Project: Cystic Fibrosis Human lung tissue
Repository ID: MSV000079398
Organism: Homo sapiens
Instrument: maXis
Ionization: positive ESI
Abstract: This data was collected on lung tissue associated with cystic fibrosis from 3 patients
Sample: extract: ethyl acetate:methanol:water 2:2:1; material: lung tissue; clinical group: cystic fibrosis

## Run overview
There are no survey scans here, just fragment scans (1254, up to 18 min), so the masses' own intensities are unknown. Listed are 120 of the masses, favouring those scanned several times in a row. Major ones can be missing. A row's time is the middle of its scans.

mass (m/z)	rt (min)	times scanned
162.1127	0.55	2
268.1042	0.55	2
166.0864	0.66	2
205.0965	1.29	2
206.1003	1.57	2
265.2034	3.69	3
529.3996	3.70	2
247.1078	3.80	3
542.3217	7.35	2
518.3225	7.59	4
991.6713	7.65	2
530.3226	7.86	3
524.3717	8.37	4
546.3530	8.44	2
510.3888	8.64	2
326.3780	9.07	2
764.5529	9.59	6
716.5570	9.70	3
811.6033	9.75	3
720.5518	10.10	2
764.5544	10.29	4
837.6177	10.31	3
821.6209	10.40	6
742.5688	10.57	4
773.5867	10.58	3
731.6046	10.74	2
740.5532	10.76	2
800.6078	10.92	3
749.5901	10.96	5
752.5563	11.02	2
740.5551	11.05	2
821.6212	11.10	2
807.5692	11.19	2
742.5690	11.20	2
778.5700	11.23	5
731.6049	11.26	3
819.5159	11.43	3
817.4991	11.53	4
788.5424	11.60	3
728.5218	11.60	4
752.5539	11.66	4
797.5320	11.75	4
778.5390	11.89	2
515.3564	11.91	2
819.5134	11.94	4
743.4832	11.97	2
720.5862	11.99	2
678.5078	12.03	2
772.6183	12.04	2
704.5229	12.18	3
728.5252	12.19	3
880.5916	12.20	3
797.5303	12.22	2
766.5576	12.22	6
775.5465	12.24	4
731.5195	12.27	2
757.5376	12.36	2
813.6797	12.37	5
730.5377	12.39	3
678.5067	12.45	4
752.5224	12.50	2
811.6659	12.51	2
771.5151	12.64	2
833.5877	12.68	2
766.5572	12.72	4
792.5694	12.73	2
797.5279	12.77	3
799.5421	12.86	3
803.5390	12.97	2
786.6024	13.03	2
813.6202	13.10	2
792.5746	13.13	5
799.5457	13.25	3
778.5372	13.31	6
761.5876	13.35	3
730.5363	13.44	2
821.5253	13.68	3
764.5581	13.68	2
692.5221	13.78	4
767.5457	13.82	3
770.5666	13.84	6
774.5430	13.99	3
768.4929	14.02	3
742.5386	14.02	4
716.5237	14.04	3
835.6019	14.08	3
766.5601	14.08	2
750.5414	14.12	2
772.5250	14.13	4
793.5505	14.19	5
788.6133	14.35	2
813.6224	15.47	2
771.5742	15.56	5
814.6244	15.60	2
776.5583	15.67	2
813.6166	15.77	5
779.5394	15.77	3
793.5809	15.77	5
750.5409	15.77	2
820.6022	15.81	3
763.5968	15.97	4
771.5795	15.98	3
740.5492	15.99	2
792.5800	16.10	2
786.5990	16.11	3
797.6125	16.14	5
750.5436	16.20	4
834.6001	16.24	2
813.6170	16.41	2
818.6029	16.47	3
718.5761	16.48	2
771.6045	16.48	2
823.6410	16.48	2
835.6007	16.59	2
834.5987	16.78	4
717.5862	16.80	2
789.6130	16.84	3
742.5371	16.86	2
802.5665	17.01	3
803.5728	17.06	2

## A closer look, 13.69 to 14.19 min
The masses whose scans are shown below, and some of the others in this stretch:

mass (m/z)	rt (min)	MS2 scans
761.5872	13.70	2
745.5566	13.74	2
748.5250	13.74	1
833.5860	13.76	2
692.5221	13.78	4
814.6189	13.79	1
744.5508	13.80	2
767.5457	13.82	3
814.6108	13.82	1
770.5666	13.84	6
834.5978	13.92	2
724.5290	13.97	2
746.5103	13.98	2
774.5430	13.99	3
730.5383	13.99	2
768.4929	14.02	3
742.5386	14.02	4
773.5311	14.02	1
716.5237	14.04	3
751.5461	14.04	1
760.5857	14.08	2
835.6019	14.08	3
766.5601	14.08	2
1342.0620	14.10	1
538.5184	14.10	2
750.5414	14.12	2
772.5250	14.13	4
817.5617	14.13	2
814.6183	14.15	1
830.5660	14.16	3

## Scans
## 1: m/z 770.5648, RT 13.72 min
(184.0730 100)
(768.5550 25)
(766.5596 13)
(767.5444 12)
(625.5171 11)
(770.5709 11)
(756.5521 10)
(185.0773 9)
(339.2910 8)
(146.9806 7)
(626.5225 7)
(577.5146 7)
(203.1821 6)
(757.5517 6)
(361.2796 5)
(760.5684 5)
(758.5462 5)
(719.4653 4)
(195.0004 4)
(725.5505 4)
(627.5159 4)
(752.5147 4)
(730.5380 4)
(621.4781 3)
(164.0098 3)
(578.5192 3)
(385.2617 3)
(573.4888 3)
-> Ion formula probably C43H81NO8P+.
Fragment ions: m/z 339.2910 C21H39O3+ | m/z 626.5225 C37H73NO4P+ | m/z 756.5521 C42H79NO8P+ (loss of CH2) | m/z 770.5709 C43H81NO8P+ (precursor)

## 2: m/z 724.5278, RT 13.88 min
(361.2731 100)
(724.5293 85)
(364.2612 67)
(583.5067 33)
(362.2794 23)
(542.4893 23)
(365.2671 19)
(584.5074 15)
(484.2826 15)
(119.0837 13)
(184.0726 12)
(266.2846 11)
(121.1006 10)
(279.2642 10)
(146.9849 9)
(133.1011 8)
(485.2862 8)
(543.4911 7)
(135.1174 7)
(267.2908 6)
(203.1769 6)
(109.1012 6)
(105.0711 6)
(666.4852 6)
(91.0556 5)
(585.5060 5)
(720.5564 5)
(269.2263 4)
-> Composition C41H75NO7P+; not identified further. (p = 0.99). Likely class: Glycerophospholipids.
Fragment ions: m/z 91.0556 C7H7+ | m/z 105.0711 C8H9+ | m/z 109.1012 C8H13+ | m/z 119.0837 C9H11+ | m/z 121.1006 C9H13+ | m/z 133.1011 C10H13+ | m/z 135.1174 C10H15+ | m/z 266.2846 C18H36N+ | m/z 269.2263 C20H29+ | m/z 361.2731 C23H37O3+ | m/z 484.2826 C25H43NO6P+ | m/z 583.5067 C39H67O3+ | m/z 666.4852 C38H69NO6P+ (loss of C3H6O) | m/z 724.5293 C41H75NO7P+ (precursor)

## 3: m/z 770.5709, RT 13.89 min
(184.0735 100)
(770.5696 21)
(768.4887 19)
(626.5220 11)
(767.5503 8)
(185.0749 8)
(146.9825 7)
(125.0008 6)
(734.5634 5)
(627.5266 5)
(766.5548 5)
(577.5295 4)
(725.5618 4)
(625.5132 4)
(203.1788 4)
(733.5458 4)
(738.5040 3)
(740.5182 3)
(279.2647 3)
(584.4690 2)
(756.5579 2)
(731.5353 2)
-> Ion formula probably C43H81NO8P+.
Fragment ions: m/z 626.5220 C37H73NO4P+ | m/z 770.5696 C43H81NO8P+ (precursor)

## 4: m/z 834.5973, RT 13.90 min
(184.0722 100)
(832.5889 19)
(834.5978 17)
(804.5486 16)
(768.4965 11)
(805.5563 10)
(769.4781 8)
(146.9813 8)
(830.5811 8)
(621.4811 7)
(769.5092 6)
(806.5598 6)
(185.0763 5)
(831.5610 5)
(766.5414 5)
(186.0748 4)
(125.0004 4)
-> [M+H]+ of PC 40:6, C48H84NO8P. (p = 0.90).
Fragment ions: m/z 766.5414 C43H77NO8P+ (loss of C5H8) | m/z 804.5486 C46H79NO8P+ (loss of C2H6) | m/z 834.5978 C48H85NO8P+ (precursor)

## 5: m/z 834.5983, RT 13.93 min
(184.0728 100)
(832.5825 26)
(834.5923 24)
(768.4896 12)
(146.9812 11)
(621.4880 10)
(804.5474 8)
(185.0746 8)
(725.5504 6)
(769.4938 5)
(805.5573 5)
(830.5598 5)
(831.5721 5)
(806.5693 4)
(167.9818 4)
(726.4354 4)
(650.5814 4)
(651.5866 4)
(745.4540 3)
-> [M+H]+ of PC 40:6, C48H84NO8P. This scan alone may not settle the call. (p = 0.91).
Fragment ions: m/z 725.5504 C42H78O7P+ | m/z 804.5474 C46H79NO8P+ (loss of C2H6) | m/z 806.5693 C46H81NO8P+ (loss of C2H4) | m/z 834.5923 C48H85NO8P+ (precursor)

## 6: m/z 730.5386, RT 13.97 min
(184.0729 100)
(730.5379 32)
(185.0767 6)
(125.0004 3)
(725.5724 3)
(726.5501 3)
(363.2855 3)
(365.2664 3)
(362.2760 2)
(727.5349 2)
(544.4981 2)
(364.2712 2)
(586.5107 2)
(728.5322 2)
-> Lipid: PC 32:2 (C40H76NO8P, [M+H]+). Only the total of carbons and double bonds is known.

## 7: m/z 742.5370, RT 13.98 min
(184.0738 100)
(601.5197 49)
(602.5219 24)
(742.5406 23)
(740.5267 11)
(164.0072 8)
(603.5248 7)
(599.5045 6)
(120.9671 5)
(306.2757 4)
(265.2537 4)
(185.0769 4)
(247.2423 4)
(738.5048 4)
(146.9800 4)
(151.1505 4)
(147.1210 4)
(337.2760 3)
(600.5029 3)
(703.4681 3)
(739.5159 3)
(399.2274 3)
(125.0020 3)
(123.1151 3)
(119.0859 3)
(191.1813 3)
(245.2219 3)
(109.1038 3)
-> Composition C41H77NO8P+; not identified further. (p = 0.99). Likely class: Glycerophospholipids.
Fragment ions: m/z 120.9671 C2H2O4P+ | m/z 247.2423 C18H31+ | m/z 265.2537 C18H33O+ | m/z 306.2757 C20H36NO+ | m/z 599.5045 C39H67O4+ | m/z 601.5197 C39H69O4+ | m/z 742.5406 C41H77NO8P+ (precursor)

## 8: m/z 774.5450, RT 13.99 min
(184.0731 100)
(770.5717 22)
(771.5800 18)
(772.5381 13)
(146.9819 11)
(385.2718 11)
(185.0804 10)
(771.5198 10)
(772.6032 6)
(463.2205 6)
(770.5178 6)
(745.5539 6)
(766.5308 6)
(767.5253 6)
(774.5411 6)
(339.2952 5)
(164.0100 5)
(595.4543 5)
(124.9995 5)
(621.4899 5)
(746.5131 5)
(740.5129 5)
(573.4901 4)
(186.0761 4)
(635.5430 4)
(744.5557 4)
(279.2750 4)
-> Ion formula probably C45H77NO7P+. (p = 0.80). Likely class: Glycerophospholipids.
Fragment ions: m/z 164.0100 C4H7NO4P+ | m/z 463.2205 C25H36O6P+ | m/z 573.4901 C37H65O4+ | m/z 635.5430 C43H71O3+ | m/z 746.5131 C43H73NO7P+ (loss of C2H4) | m/z 774.5411 C45H77NO7P+ (precursor)

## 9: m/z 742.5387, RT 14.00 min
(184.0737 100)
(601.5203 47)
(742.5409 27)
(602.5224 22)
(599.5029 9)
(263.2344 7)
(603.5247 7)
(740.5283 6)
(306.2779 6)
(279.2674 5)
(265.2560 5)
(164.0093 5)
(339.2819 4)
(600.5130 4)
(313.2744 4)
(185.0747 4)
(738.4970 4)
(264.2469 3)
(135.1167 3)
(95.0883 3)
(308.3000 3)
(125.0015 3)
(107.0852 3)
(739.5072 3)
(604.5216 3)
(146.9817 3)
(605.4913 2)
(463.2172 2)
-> Composition C41H77NO8P+; not identified further. (p = 0.99). Likely class: Glycerophospholipids.
Fragment ions: m/z 164.0093 C4H7NO4P+ | m/z 263.2344 C18H31O+ | m/z 279.2674 C19H35O+ | m/z 306.2779 C20H36NO+ | m/z 599.5029 C39H67O4+ | m/z 601.5203 C39H69O4+ | m/z 742.5409 C41H77NO8P+ (precursor)

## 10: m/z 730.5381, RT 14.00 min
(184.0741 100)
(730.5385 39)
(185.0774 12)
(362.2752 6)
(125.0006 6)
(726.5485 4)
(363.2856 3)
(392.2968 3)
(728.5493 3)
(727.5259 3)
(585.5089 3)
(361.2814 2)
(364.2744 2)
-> Lipid: PC 32:2 (C40H76NO8P, [M+H]+). Only the total of carbons and double bonds is known.

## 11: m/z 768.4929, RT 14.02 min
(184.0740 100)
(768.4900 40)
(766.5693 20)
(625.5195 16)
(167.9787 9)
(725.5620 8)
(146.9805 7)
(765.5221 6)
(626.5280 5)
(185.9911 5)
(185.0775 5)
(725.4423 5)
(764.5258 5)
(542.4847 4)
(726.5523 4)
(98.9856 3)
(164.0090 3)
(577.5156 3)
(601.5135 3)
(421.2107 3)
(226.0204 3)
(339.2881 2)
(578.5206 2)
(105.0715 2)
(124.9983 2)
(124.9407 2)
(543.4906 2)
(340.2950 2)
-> Appears at about the same time as scan 6, and the two masses fit one molecule, C40H76NO8P, as [M+H]+ there and [M+K]+ here. A weak lead: PC 32:2, C40H76NO8P, [M+K]+. This ion alone may not settle the call. (p = 0.51)

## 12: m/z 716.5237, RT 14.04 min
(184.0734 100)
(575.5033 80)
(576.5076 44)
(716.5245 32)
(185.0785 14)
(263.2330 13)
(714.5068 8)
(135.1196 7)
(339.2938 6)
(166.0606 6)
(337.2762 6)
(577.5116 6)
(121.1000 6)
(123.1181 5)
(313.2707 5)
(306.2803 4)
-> Composition C39H75NO8P+; not identified further. (p = 1.00). Likely class: Glycerophospholipids.
Fragment ions: m/z 121.1000 C9H13+ | m/z 123.1181 C9H15+ | m/z 306.2803 C20H36NO+ | m/z 313.2707 C19H37O3+ | m/z 575.5033 C37H67O4+ | m/z 576.5076 C33H71NO4P+ | m/z 716.5245 C39H75NO8P+ (precursor)

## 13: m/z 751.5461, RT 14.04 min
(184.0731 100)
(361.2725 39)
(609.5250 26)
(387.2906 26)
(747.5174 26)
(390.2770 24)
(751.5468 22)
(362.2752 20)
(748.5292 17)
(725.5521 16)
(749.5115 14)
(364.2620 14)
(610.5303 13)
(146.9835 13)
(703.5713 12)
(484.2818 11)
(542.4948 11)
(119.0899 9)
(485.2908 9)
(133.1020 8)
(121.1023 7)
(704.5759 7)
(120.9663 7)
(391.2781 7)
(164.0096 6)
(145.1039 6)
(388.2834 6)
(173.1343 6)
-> Ion formula probably C43H77NO7P+. The selected precursor is its M+1 isotope peak. (p = 0.80)

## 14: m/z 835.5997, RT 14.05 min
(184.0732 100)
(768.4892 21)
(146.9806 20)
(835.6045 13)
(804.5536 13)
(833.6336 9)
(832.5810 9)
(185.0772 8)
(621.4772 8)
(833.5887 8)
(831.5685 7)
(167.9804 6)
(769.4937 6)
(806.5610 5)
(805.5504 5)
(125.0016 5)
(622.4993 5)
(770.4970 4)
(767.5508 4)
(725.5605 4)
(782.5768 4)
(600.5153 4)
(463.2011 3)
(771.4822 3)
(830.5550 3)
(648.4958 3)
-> Ion formula probably C47H84N2O8P+.
Fragment ions: m/z 804.5536 C46H79NO8P+ (loss of CH5N) | m/z 805.5504 C45H78N2O8P+ (loss of C2H6) | m/z 806.5610 C46H81NO8P+ (loss of CH3N) | m/z 835.6045 C47H84N2O8P+ (precursor)

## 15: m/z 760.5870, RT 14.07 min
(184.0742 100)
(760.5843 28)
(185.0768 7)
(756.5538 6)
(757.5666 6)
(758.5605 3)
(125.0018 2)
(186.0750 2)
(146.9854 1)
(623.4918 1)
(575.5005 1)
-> [M+H]+ of PC 34:1, C42H82NO8P (rule-based lipid annotation). Sum composition; the individual chains are not resolved.

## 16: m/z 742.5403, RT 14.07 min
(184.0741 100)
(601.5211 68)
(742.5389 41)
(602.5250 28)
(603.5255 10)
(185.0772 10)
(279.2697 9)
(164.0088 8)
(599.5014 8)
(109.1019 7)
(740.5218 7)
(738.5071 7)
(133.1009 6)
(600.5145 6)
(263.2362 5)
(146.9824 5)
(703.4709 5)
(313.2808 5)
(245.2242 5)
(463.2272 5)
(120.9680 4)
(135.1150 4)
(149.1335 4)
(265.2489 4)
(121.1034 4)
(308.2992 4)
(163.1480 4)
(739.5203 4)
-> Composition C41H77NO8P+; not identified further. (p = 0.99). Likely class: Glycerophospholipids.
Fragment ions: m/z 109.1019 C8H13+ | m/z 120.9680 C2H2O4P+ | m/z 133.1009 C10H13+ | m/z 135.1150 C10H15+ | m/z 149.1335 C11H17+ | m/z 245.2242 C18H29+ | m/z 263.2362 C18H31O+ | m/z 279.2697 C19H35O+ | m/z 601.5211 C39H69O4+ | m/z 742.5389 C41H77NO8P+ (precursor)

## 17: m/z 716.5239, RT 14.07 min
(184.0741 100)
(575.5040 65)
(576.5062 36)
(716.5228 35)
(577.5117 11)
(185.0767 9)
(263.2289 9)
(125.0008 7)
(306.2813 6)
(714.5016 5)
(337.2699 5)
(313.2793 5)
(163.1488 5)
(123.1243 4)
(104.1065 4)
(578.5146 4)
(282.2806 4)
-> Composition C39H75NO8P+; not identified further. (p = 1.00). Likely class: Glycerophospholipids.
Fragment ions: m/z 163.1488 C12H19+ | m/z 306.2813 C20H36NO+ | m/z 337.2699 C21H37O3+ | m/z 575.5040 C37H67O4+ | m/z 576.5062 C33H71NO4P+ | m/z 716.5228 C39H75NO8P+ (precursor)

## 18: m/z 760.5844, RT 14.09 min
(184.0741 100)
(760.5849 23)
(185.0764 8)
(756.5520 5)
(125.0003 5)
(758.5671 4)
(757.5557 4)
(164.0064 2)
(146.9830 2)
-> Level 3: PC 34:1 | C42H82NO8P | [M+H]+. Sum composition; the individual chains are not resolved.

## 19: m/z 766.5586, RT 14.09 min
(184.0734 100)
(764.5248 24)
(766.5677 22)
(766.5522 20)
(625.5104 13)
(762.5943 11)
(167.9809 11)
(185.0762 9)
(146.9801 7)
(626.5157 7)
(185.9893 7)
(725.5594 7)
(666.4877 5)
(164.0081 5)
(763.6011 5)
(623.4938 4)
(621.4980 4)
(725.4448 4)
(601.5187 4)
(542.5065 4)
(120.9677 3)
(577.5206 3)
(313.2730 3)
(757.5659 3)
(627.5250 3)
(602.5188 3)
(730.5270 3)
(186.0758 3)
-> Ion formula probably C40H81NO10P+. (p = 0.52).
Fragment ions: m/z 601.5187 C39H69O4+ | m/z 626.5157 C33H73NO7P+ | m/z 766.5522 C40H81NO10P+ (precursor) | m/z 766.5677 C40H81NO10P+ (precursor)

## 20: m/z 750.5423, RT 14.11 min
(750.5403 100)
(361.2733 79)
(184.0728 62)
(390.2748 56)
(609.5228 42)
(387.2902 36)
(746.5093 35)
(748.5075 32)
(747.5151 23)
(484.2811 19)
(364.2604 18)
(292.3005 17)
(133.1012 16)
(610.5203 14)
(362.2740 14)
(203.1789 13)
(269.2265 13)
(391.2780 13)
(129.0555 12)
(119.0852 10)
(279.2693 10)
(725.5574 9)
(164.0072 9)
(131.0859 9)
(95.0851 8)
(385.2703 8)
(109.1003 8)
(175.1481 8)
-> Composition C43H77NO7P+; not identified further. (p = 1.00). Likely class: Glycerophospholipids.
Fragment ions: m/z 95.0851 C7H11+ | m/z 109.1003 C8H13+ | m/z 119.0852 C9H11+ | m/z 129.0555 C6H9O3+ | m/z 131.0859 C10H11+ | m/z 133.1012 C10H13+ | m/z 175.1481 C13H19+ | m/z 203.1789 C15H23+ | m/z 269.2265 C20H29+ | m/z 279.2693 C19H35O+ | m/z 292.3005 C20H38N+ | m/z 361.2733 C23H37O3+ | m/z 387.2902 C25H39O3+ | m/z 484.2811 C25H43NO6P+ | m/z 609.5228 C41H69O3+ | m/z 750.5403 C43H77NO7P+ (precursor)

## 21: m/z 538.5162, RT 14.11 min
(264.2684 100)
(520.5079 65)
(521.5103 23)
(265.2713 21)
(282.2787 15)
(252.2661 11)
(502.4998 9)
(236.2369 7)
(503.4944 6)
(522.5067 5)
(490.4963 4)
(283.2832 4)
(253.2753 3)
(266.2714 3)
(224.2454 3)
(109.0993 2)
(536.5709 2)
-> Fragments are those of a ceramide. Mass fits Cer 18:1;O2/16:0, C34H67NO3, as [M+H]+.
Fragment ions: m/z 236.2369 C16H30N+ | m/z 252.2661 C17H34N+ | m/z 264.2684 C18H34N+ | m/z 282.2787 C18H36NO+ | m/z 502.4998 C34H64NO+ (loss of 2 H2O) | m/z 520.5079 C34H66NO2+ (loss of H2O)

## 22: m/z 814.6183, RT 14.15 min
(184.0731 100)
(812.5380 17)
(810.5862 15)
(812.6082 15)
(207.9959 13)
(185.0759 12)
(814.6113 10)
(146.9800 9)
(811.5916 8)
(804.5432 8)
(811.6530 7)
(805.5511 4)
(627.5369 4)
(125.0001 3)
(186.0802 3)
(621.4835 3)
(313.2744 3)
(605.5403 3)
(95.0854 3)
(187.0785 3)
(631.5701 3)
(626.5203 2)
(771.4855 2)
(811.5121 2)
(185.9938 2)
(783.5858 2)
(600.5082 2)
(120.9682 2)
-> A weak lead: PC 38:3, C46H86NO8P, [M+H]+. The selected precursor is its M+2 isotope peak. (p = 0.61)

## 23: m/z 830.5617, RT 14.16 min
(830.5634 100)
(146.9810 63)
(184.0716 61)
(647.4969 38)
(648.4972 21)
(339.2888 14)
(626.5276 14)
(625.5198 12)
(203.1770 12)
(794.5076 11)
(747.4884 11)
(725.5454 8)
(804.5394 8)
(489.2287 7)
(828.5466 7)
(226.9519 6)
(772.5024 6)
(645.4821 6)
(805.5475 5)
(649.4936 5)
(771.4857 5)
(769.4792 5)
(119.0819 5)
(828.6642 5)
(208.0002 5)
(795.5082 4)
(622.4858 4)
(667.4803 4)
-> Composition C46H82NNaO8P+; not identified further. (p = 0.92). Likely class: Glycerophospholipids. This scan alone may not settle the call.
Fragment ions: m/z 667.4803 C40H69NaO4P+ | m/z 771.4857 C43H73NaO8P+ (loss of C3H9N) | m/z 830.5634 C46H82NNaO8P+ (precursor)

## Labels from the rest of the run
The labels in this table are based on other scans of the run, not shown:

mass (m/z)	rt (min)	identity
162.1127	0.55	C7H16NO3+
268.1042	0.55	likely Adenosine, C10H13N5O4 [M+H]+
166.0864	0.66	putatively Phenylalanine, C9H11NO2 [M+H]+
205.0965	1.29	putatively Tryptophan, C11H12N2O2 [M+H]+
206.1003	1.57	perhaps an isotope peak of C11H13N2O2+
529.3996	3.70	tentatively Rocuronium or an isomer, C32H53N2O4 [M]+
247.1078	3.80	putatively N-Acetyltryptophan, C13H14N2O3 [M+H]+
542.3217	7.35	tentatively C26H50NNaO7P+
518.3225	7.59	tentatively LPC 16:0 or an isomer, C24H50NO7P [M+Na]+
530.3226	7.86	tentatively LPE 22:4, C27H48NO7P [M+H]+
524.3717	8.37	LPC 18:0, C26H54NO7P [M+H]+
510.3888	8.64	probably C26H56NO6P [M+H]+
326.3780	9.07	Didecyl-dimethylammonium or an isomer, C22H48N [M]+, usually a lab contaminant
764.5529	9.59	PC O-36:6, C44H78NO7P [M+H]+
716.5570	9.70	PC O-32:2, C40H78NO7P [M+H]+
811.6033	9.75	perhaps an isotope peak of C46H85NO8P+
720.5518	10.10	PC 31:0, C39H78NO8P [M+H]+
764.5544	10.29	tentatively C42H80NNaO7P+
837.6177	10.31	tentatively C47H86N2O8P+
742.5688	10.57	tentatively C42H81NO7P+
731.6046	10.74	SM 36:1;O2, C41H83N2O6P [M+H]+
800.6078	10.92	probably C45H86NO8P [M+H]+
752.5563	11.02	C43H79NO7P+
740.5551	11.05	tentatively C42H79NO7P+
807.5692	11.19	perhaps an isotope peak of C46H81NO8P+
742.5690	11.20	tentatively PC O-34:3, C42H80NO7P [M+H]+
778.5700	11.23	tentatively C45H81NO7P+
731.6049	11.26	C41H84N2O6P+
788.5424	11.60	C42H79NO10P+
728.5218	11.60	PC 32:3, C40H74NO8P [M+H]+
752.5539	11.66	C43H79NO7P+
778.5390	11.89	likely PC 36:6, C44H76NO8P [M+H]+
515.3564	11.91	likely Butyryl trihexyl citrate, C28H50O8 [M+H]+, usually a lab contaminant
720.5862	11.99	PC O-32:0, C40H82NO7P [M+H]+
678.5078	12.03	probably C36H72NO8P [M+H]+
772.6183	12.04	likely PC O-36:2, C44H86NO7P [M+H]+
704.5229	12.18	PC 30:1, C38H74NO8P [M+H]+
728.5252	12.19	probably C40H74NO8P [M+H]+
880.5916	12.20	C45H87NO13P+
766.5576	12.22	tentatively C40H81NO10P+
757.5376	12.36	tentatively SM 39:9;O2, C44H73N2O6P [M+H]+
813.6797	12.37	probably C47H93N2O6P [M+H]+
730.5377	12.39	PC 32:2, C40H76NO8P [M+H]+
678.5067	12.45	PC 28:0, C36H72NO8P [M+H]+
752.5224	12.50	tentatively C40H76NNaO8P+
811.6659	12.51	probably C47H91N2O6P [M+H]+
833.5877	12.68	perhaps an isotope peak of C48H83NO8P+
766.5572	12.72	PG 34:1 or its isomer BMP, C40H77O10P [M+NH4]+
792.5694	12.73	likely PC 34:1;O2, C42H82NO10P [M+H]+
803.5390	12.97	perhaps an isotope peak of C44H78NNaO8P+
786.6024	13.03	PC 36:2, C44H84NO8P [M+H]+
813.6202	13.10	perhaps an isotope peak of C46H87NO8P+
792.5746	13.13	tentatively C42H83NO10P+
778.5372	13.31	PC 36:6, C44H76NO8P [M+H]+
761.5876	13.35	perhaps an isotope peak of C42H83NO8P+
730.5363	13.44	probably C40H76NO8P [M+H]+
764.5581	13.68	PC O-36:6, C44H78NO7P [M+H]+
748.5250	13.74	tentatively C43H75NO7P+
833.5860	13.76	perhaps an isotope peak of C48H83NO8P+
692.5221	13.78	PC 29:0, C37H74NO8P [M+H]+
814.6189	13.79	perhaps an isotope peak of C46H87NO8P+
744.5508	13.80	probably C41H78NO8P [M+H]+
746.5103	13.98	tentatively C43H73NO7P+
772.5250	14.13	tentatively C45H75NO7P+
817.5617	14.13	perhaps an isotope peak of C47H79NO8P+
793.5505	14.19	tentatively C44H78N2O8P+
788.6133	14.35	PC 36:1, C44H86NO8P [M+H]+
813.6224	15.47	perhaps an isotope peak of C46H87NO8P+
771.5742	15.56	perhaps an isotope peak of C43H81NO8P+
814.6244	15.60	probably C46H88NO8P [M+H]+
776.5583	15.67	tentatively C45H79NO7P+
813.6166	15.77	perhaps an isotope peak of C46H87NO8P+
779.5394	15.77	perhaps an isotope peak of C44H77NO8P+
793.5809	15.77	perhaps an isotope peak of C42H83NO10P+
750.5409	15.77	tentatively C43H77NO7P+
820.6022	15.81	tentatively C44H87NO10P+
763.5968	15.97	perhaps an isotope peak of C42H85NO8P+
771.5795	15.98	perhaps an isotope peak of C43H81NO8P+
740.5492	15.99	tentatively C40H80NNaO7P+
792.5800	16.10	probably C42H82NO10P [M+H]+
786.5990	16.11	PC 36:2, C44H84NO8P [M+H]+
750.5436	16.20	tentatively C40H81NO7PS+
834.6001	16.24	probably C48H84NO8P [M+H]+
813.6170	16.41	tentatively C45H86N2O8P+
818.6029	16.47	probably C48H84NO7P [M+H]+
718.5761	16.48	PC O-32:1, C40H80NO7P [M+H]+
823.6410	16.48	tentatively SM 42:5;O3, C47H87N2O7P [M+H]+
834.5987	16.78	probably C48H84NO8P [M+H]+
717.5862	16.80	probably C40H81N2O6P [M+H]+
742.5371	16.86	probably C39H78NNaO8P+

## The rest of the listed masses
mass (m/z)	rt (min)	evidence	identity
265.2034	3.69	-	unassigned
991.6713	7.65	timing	probably [2M+H]+ of the molecule that gives 518.3225 (tentatively LPC 16:0 or an isomer)
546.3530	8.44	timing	probably [M+Na]+ of the molecule that gives 524.3717 (LPC 18:0)
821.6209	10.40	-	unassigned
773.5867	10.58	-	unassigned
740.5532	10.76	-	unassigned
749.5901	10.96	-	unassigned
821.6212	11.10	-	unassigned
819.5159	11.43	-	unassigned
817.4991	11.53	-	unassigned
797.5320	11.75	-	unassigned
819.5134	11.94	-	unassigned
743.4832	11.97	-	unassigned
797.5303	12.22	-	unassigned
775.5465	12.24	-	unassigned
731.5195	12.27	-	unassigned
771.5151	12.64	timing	probably [M+Na]+ of the molecule that gives 766.5572 (PG 34:1 or its isomer BMP)
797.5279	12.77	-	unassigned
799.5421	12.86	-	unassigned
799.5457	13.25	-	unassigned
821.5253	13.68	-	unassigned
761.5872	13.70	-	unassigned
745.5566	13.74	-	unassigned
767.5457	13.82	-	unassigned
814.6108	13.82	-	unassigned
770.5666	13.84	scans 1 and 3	tentatively C43H81NO8P+
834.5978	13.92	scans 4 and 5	PC 40:6, C48H84NO8P [M+H]+
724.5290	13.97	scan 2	C41H75NO7P+
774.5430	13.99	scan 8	tentatively C45H77NO7P+
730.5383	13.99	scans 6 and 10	PC 32:2, C40H76NO8P [M+H]+
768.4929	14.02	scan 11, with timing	probably [M+K]+ of the molecule that gives 730.5383 (PC 32:2)
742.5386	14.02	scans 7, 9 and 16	C41H77NO8P+
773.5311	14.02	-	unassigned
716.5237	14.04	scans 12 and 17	C39H75NO8P+
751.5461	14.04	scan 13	perhaps an isotope peak of C43H77NO7P+
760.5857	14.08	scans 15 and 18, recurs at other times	PC 34:1, C42H82NO8P [M+H]+ (perhaps background, or a peak's tail)
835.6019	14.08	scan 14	tentatively C47H84N2O8P+
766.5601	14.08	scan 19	tentatively C40H81NO10P+
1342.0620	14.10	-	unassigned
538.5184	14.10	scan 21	Cer 18:1;O2/16:0, C34H67NO3 [M+H]+
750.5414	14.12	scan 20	C43H77NO7P+
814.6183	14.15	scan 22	perhaps an isotope peak of C46H87NO8P+
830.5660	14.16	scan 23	probably C46H82NNaO8P+
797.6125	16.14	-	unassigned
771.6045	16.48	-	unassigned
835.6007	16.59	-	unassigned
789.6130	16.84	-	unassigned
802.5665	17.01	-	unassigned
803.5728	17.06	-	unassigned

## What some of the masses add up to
- At 7.59 min, 2 masses probably come from one molecule, tentatively LPC 16:0 or an isomer (C24H50NO7P): 518.3225 [M+Na]+ and 991.6713 [2M+H]+.
- At 8.37 min, 2 masses probably come from one molecule, LPC 18:0 (C26H54NO7P): 524.3717 [M+H]+ and 546.3530 [M+Na]+.
- At 12.72 min, 2 masses probably come from one molecule, PG 34:1 or its isomer BMP (C40H77O10P): 766.5572 [M+NH4]+ and 771.5151 [M+Na]+.
- At 13.99 min, 2 masses probably come from one molecule, PC 32:2 (C40H76NO8P): 730.5383 [M+H]+ and 768.4929 [M+K]+.